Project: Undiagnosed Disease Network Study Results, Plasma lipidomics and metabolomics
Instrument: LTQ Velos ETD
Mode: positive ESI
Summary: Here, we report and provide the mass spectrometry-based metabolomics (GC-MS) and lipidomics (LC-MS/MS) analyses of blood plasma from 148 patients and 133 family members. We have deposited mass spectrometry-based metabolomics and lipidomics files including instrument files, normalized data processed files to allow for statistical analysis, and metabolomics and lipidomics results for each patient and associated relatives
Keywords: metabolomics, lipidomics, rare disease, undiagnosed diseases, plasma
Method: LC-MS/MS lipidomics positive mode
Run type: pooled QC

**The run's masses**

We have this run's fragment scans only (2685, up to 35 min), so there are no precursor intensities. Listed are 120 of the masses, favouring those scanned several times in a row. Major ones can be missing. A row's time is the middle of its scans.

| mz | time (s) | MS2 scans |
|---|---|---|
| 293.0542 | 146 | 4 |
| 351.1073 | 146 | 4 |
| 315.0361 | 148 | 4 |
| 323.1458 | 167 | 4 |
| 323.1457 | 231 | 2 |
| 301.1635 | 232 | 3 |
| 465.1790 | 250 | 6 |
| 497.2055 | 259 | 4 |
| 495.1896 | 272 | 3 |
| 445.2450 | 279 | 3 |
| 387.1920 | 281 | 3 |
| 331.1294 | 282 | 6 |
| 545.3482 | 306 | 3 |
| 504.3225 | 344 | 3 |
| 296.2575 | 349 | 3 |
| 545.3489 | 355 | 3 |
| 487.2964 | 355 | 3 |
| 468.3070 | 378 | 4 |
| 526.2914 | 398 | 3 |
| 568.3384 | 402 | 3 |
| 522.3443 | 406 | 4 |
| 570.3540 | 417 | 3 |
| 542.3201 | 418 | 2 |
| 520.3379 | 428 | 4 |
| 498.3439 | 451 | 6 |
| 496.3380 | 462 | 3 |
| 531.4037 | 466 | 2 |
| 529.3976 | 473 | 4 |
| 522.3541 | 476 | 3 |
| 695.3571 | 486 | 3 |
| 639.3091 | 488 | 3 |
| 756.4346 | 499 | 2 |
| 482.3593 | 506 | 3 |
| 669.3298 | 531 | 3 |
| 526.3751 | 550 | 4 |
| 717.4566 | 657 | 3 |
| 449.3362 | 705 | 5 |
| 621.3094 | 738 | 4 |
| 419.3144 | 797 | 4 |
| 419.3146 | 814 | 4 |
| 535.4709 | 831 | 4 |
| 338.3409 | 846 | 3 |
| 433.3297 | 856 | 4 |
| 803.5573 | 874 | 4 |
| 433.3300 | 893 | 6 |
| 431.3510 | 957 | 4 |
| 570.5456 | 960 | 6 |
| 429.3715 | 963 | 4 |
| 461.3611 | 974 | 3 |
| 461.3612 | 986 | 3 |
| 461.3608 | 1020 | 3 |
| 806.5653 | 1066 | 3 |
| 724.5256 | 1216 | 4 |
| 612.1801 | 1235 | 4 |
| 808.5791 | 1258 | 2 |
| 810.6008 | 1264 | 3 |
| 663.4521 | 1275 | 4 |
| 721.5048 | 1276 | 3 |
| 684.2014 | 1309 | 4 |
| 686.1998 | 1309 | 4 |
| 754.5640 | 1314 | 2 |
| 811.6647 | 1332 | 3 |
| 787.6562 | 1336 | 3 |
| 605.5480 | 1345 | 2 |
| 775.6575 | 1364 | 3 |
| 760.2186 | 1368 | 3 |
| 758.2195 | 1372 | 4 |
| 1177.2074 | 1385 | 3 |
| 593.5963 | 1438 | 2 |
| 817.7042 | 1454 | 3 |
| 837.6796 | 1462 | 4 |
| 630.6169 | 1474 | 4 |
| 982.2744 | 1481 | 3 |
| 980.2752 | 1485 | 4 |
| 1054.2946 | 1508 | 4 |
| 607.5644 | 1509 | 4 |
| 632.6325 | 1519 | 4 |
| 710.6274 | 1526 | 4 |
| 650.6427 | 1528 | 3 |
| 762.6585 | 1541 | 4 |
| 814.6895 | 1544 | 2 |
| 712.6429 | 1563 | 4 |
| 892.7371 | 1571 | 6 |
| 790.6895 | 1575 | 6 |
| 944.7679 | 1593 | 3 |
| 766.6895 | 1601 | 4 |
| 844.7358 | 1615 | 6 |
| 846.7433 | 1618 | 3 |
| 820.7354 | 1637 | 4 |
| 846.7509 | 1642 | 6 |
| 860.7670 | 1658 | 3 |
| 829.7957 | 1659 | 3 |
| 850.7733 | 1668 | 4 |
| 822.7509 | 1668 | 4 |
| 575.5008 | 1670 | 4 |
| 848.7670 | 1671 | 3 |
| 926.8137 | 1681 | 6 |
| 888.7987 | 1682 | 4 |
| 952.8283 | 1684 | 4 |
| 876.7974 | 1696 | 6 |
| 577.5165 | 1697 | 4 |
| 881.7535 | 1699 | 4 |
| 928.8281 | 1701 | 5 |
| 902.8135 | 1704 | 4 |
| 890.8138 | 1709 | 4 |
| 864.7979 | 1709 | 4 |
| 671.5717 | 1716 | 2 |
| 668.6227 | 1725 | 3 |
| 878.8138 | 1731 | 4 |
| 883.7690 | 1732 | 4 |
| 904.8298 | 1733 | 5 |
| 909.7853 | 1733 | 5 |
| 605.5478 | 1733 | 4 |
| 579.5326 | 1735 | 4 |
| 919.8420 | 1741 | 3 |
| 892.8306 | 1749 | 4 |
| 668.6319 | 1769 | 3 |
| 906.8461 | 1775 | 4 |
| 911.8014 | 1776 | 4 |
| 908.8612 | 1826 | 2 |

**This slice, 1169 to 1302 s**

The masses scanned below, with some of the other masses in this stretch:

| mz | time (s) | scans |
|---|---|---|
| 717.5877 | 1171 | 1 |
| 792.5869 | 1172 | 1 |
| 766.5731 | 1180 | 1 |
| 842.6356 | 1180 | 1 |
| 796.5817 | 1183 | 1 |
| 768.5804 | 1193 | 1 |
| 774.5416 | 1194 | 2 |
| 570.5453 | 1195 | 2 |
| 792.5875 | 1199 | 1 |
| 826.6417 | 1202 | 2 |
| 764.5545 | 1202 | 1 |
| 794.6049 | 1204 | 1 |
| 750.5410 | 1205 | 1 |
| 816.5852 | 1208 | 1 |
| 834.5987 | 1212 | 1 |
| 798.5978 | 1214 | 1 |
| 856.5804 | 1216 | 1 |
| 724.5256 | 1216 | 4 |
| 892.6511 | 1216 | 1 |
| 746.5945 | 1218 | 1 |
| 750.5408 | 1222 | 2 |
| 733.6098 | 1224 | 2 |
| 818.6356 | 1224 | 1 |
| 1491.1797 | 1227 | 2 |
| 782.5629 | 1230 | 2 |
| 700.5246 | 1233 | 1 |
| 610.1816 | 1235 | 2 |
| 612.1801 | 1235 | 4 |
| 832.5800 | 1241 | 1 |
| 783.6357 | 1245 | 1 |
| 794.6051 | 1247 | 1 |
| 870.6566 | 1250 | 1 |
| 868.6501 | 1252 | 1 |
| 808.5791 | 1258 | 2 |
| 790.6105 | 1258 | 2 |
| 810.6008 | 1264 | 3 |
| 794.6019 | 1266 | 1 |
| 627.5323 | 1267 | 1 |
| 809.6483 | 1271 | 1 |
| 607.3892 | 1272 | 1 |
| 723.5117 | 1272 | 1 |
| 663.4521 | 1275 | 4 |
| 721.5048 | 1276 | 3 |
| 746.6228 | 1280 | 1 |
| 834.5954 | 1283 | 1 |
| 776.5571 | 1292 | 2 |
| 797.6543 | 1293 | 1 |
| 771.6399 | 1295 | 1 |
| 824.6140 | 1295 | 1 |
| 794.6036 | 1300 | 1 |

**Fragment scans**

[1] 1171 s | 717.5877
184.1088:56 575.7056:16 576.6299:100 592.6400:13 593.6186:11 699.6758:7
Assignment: A weak lead: SM 35:1;O2, C40H81N2O6P, [M+H]+.
Peaks: 184.1088 C6H19NO3P+

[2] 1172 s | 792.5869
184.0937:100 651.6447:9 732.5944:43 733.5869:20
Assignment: Ion formula probably C46H83NO7P+.

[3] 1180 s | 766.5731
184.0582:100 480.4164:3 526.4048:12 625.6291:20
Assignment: Ion formula probably C44H81NO7P+. A better scan would help confirm this.

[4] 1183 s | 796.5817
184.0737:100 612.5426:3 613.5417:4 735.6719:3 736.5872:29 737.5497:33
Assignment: Ion formula probably C45H83NO8P+. Class: Glycerophospholipids.
Peaks: 184.0737 C5H15NO4P+; 737.5497 C43H78O7P+ (C2H5NO lost)

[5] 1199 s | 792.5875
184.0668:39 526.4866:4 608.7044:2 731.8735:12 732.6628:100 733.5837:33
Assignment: Ion formula probably C46H83NO7P+. Much of the strong signal is not assigned to this ion.

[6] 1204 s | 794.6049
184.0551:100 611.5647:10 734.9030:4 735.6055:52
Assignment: Ion formula C46H85NO7P+; adduct and structure open. A better scan would help confirm this. Much of the strong signal is not assigned to this ion.

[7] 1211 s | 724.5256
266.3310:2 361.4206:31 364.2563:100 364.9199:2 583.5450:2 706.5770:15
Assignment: Ion formula probably C41H75NO7P+. Much of the strong signal is not assigned to this ion.

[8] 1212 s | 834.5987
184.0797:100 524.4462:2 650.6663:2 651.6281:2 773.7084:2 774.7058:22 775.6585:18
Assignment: Ion formula probably C48H85NO8P+.

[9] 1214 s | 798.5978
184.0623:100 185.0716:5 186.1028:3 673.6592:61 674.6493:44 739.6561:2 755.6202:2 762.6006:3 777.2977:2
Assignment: Ion formula probably C45H85NO8P+. A better scan would help confirm this. Much of the strong signal is not assigned to this ion.

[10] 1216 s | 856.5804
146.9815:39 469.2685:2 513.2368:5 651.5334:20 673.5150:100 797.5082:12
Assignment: A weak lead: PC 40:6, C48H84NO8P, [M+Na]+.
Peaks: 146.9815 C2H5NaO4P+; 513.2368 C27H39NaO6P+; 797.5082 C45H75NaO8P+ (C3H9N lost)

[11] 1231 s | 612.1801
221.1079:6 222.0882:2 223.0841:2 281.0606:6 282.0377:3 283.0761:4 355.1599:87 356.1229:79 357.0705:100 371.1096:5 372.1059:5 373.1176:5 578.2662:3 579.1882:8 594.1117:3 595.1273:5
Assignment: Likely siloxane background ion. A better scan would help confirm this.

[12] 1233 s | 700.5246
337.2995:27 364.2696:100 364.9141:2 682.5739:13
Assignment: Ion formula probably C39H75NO7P+.

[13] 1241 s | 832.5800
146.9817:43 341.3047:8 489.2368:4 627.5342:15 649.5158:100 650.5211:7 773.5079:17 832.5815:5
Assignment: A weak lead: PC 38:4, C46H84NO8P, [M+Na]+.
Peaks: 146.9817 C2H5NaO4P+; 341.3047 C21H41O3+; 489.2368 C25H39NaO6P+; 627.5342 C41H71O4+; 773.5079 C43H75NaO8P+ (C3H9N lost); 832.5815 C46H84NNaO8P+ (precursor)

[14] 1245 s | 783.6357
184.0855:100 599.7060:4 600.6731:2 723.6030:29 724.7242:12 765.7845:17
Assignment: Likely the lipid SM 40:3;O2 (C45H87N2O6P, [M+H]+). A better scan would help confirm this.
Peaks: 723.6030 C44H84O5P+ (CH4N2O lost)

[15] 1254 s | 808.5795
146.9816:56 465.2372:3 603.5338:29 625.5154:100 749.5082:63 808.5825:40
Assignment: Ion formula probably C44H84NNaO8P+. Class: Glycerophospholipids.
Peaks: 146.9816 C2H5NaO4P+; 603.5338 C39H71O4+; 749.5082 C41H75NaO8P+ (C3H9N lost); 808.5825 C44H84NNaO8P+ (precursor)

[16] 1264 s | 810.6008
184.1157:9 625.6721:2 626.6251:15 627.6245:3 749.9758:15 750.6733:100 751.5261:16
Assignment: Ion formula probably C46H85NO8P+. A better scan would help confirm this. Much of the strong signal is not assigned to this ion.

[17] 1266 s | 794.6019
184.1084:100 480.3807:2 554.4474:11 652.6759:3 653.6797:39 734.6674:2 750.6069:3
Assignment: Ion formula probably C46H85NO7P+. A better scan would help confirm this.
Peaks: 184.1084 C6H19NO3P+

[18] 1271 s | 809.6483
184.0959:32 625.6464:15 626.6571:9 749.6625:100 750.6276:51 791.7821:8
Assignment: Ion formula probably C47H90N2O6P+. A better scan would help confirm this.

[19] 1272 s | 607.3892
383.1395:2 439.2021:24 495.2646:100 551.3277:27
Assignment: C38H56O4P+; most likely C38H55O4P as [M+H]+. No structure assigned. Class: Organic phosphoric acids and derivatives.
Chance of each structure for C38H55O4P [M+H]+: CC(C)(C)c1ccc(OP(=O)(Oc2ccc(C(C)(C)C)cc2C(C)(C)C)Oc2ccc(C(C)(C)C)cc2C(C)(C)C)cc1 (in silico) (0.16); (2-tert-butylphenyl) bis(2,4-ditert-butylphenyl) phosphate, CC(C)(C)c1ccc(OP(=O)(Oc2ccccc2C(C)(C)C)Oc2ccc(C(C)(C)C)cc2C(C)(C)C)c(C(C)(C)C)c1 (0.04); none of these (0.80)
Peaks: 439.2021 C26H32O4P+ (C12H24 lost); 495.2646 C30H40O4P+ (C8H16 lost); 551.3277 C34H48O4P+ (C4H8 lost)

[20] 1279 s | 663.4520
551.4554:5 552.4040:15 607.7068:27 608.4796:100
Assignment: Ion formula C42H64O4P+; adduct and structure open. A better scan would help confirm this.

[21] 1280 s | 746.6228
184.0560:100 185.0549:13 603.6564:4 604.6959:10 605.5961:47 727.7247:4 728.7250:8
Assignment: Ion formula probably C42H86N2O6P+. The selected precursor is its M+1 isotope peak.

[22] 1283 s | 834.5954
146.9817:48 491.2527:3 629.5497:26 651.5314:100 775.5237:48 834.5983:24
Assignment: Ion formula probably C46H86NNaO8P+. Class: Glycerophospholipids.
Peaks: 146.9817 C2H5NaO4P+; 629.5497 C41H73O4+; 775.5237 C43H77NaO8P+ (C3H9N lost); 834.5983 C46H86NNaO8P+ (precursor)

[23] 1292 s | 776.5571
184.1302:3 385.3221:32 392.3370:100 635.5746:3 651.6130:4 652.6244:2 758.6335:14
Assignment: Ion formula C45H79NO7P+; adduct and structure open. A better scan would help confirm this.

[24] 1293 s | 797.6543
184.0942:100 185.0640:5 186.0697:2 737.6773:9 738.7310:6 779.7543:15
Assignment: Ion formula probably C46H90N2O6P+. A better scan would help confirm this.

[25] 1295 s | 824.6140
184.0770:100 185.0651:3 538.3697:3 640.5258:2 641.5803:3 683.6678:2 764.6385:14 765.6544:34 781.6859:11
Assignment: Ion formula probably C47H87NO8P+. A better scan would help confirm this.

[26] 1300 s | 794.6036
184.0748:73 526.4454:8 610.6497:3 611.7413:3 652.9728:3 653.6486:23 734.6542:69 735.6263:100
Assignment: Ion formula probably C46H85NO7P+. Much of the strong signal is not assigned to this ion.

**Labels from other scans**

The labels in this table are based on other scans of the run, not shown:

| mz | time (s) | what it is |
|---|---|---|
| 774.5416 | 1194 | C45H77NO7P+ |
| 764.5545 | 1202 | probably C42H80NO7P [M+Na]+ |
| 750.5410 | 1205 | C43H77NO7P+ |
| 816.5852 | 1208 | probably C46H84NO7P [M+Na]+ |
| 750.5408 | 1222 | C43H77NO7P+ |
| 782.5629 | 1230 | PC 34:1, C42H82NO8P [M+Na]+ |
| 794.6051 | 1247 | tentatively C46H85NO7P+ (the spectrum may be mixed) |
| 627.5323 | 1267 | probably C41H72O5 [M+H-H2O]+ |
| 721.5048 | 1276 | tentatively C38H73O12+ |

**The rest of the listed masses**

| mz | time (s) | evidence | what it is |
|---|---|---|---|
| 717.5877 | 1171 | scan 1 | tentatively SM 35:1;O2, C40H81N2O6P [M+H]+ |
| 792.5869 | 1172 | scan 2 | tentatively C46H83NO7P+ |
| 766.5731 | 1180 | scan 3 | tentatively C44H81NO7P+ |
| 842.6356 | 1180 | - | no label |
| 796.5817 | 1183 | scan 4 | tentatively C45H83NO8P+ |
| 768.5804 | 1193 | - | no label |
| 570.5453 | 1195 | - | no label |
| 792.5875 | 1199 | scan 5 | tentatively C46H83NO7P+ (the spectrum may be mixed) |
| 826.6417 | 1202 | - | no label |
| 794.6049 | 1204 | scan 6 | probably C46H85NO7P+ (the spectrum may be mixed) |
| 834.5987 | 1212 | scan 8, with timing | probably [M+H]+ of the molecule that gives 856.5804 (tentatively PC 40:6) |
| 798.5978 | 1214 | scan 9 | tentatively C45H85NO8P+ (the spectrum may be mixed) |
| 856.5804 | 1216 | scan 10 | tentatively PC 40:6, C48H84NO8P [M+Na]+ |
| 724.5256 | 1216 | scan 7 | tentatively C41H75NO7P+ (the spectrum may be mixed) |
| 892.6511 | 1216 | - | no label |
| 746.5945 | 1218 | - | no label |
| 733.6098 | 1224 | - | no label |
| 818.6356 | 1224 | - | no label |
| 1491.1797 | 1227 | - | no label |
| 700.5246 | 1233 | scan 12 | tentatively C39H75NO7P+ |
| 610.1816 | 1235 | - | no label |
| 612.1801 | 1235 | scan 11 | probably a siloxane background ion |
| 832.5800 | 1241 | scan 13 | tentatively PC 38:4, C46H84NO8P [M+Na]+ |
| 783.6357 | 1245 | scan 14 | likely SM 40:3;O2, C45H87N2O6P [M+H]+ |
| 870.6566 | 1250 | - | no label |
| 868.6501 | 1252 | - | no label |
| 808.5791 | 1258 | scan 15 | tentatively C44H84NNaO8P+ |
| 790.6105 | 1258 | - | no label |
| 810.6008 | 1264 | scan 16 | tentatively C46H85NO8P+ (the spectrum may be mixed) |
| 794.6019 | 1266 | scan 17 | tentatively C46H85NO7P+ |
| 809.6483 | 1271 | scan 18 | tentatively C47H90N2O6P+ |
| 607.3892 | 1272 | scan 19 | probably C38H55O4P [M+H]+ |
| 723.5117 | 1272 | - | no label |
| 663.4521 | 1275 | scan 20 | probably C42H64O4P+ |
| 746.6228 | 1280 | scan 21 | perhaps an isotope peak of C42H86N2O6P+ |
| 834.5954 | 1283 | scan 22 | tentatively C46H86NNaO8P+ |
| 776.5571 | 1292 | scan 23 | probably C45H79NO7P+ |
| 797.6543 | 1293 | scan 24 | tentatively C46H90N2O6P+ |
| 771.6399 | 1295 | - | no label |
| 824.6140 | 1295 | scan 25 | tentatively C47H87NO8P+ |
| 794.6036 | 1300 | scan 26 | tentatively C46H85NO7P+ (the spectrum may be mixed) |

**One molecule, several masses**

- At 1216 s, 2 masses probably come from one molecule, tentatively PC 40:6 (C48H84NO8P): 856.5804 [M+Na]+ and 834.5987 [M+H]+.